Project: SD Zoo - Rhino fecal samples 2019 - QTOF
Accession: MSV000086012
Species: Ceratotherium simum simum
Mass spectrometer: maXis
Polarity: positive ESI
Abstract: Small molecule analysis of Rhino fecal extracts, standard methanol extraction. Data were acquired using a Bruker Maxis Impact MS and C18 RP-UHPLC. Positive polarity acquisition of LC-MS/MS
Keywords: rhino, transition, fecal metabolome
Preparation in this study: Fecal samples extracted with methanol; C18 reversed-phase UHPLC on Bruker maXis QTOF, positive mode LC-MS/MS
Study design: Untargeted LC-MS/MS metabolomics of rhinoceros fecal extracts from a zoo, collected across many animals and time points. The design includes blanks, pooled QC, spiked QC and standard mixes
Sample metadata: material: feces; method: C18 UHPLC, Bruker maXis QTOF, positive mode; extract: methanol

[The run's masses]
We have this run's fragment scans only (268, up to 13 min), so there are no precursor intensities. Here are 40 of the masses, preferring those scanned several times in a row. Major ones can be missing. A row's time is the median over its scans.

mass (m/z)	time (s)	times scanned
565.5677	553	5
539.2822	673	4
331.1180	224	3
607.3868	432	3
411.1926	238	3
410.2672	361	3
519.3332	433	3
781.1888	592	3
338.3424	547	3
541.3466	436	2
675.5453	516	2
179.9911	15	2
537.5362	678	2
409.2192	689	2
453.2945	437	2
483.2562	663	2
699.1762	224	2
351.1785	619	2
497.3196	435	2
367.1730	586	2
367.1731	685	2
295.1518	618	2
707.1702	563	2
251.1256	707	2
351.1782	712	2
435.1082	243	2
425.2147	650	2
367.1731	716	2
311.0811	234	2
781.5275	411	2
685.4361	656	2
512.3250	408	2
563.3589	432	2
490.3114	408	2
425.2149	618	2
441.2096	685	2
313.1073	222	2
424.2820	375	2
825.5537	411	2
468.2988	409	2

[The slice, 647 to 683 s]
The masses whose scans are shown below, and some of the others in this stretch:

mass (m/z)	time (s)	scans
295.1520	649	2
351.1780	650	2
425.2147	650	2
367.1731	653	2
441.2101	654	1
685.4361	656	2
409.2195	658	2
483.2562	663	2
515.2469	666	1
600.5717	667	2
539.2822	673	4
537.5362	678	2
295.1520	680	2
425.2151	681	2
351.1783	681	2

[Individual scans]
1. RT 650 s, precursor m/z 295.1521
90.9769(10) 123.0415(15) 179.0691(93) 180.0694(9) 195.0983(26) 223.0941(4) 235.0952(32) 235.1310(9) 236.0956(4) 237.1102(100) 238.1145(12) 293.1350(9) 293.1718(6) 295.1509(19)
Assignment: Tentative composition C14H24NaO5+. Estimated probability 0.80.
Candidates for C14H24O5 [M+Na]+, with the chance of each: 1,2-bis[(4S)-2,2-dimethyl-1,3-dioxolan-4-yl]but-3-en-2-ol, C=CC(O)(CC1COC(C)(C)O1)C1COC(C)(C)O1 0.16; not listed 0.84
Fragment ions: 179.0691 C8H12NaO3+; 195.0983 C9H16NaO3+; 223.0941 C10H16NaO4+ loss of C4H8O; 235.0952 C11H16NaO4+ loss of C3H8O; 235.1310 C12H20NaO3+ loss of C2H4O2; 295.1509 precursor

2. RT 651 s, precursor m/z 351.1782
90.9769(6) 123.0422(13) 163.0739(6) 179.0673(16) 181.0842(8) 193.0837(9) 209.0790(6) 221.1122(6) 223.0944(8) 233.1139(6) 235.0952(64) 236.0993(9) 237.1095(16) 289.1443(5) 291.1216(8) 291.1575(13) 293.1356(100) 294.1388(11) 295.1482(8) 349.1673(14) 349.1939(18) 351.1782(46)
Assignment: Ion C17H28NaO6+, likely [M+Na]+ of C17H28O6; structure open. Estimated probability 0.83.
Fragment ions: 163.0739 C8H12NaO2+; 179.0673 C8H12NaO3+; 181.0842 C8H14NaO3+; 193.0837 C9H14NaO3+; 209.0790 C9H14NaO4+; 223.0944 C10H16NaO4+; 233.1139 C12H18NaO3+; 235.0952 C11H16NaO4+; 291.1216 C14H20NaO5+ loss of C3H8O; 291.1575 C15H24NaO4+ loss of C2H4O2; 293.1356 C14H22NaO5+ loss of C3H6O; 351.1782 precursor

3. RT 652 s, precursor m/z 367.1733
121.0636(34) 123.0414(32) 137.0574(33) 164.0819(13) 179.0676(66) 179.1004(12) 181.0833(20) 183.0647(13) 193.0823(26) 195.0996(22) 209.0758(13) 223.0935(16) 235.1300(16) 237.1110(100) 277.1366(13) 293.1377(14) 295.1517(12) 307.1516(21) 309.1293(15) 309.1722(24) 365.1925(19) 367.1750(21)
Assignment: Ion C17H28NaO7+, likely [M+Na]+ of C17H28O7; structure open. This scan alone may not settle the call. Estimated probability 0.77.
Fragment ions: 121.0636 C6H10NaO+; 137.0574 C6H10NaO2+; 179.0676 C8H12NaO3+; 181.0833 C8H14NaO3+; 183.0647 C9H11O4+; 195.0996 C9H16NaO3+; 223.0935 C10H16NaO4+; 235.1300 C12H20NaO3+; 295.1517 C14H24NaO5+ loss of C3H4O2; 307.1516 C15H24NaO5+ loss of C2H4O2; 309.1293 C14H22NaO6+ loss of C3H6O; 309.1722 C17H25O5+; 367.1750 precursor

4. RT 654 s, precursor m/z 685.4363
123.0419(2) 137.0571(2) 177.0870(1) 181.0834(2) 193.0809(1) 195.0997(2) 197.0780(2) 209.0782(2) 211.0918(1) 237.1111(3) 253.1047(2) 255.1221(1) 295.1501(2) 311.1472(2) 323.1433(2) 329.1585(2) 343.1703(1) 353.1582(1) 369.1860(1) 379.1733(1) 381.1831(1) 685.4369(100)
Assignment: Ion formula C42H63NaO4P+; adduct and structure open. Another ion of the same compound would help confirm this.

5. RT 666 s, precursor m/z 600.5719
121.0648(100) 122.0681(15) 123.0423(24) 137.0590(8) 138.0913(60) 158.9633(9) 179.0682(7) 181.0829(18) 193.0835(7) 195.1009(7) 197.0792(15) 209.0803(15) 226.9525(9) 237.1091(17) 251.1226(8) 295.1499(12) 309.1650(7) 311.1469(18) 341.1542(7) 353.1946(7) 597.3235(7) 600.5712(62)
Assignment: Ion C40H74NO2+, likely [M+H]+ of C40H73NO2; structure open. Estimated probability 0.75. Class: Phenols.
Candidates for C40H73NO2 [M+H]+, with the chance of each: N-[2-(4-hydroxyphenyl)ethyl]dotriacontanamide, CCCCCCCCCCCCCCCCCCCCCCCCCCCCCCCC(=O)NCCc1ccc(O)cc1 0.38; not listed 0.62
Fragment ions: 121.0648 C8H9O+; 137.0590 C8H9O2+; 138.0913 C8H12NO+; 600.5712 precursor

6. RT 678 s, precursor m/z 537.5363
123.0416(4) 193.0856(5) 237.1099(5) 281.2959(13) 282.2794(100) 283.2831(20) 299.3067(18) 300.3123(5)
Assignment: Ion C34H69N2O2+, likely [M+H]+ of C34H68N2O2; structure open. This scan alone may not settle the call. Estimated probability 0.74.
Candidates for C34H68N2O2 [M+H]+, with the chance of each: N-[2-(hexadecanoylamino)ethyl]hexadecanamide, CCCCCCCCCCCCCCCC(=O)NCCNC(=O)CCCCCCCCCCCCCCC 0.16; 2-hexyl-N-[2-(2-hexyldecanoylamino)ethyl]decanamide, CCCCCCCCC(CCCCCC)C(=O)NCCNC(=O)C(CCCCCC)CCCCCCCC 0.03; not listed 0.81
Fragment ions: 281.2959 C18H37N2+; 282.2794 C18H36NO+; 299.3067 C18H39N2O+

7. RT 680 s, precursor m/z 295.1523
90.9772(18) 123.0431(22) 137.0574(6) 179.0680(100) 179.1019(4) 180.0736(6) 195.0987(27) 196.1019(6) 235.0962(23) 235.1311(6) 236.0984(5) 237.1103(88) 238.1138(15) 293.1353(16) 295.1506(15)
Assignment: Tentative composition C14H24NaO5+. Estimated probability 0.80.
Candidates for C14H24O5 [M+Na]+, with the chance of each: 1,2-bis[(4S)-2,2-dimethyl-1,3-dioxolan-4-yl]but-3-en-2-ol, C=CC(O)(CC1COC(C)(C)O1)C1COC(C)(C)O1 0.16; not listed 0.84
Fragment ions: 137.0574 C6H10NaO2+; 179.0680 C8H12NaO3+; 195.0987 C9H16NaO3+; 235.0962 C11H16NaO4+ loss of C3H8O; 235.1311 C12H20NaO3+ loss of C2H4O2; 295.1506 precursor

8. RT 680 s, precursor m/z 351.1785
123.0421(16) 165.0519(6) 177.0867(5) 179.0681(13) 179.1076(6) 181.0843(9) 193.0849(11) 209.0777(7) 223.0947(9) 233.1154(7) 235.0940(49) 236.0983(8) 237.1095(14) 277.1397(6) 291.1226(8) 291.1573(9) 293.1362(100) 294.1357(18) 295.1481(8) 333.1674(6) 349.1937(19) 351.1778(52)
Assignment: Ion C17H28NaO6+, likely [M+Na]+ of C17H28O6; structure open. Estimated probability 0.83.
Fragment ions: 165.0519 C7H10NaO3+; 179.0681 C8H12NaO3+; 179.1076 C11H15O2+; 181.0843 C8H14NaO3+; 209.0777 C9H14NaO4+; 223.0947 C10H16NaO4+; 233.1154 C12H18NaO3+; 235.0940 C11H16NaO4+; 277.1397 C14H22NaO4+ loss of C3H6O2; 291.1226 C14H20NaO5+ loss of C3H8O; 291.1573 C15H24NaO4+ loss of C2H4O2; 293.1362 C14H22NaO5+ loss of C3H6O; 333.1674 C17H26NaO5+ loss of H2O; 351.1778 precursor

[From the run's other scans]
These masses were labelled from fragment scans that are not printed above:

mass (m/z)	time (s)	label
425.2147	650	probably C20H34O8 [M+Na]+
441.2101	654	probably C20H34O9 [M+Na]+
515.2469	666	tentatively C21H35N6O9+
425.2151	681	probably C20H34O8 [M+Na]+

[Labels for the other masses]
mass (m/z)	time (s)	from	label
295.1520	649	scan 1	tentatively C14H24NaO5+
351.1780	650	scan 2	probably C17H28O6 [M+Na]+
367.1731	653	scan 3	probably C17H28O7 [M+Na]+
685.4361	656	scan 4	probably C42H63NaO4P+
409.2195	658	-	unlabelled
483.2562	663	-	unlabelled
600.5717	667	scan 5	probably C40H73NO2 [M+H]+
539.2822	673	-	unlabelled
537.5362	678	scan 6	probably C34H68N2O2 [M+H]+
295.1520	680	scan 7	tentatively C14H24NaO5+
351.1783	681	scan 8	probably C17H28O6 [M+Na]+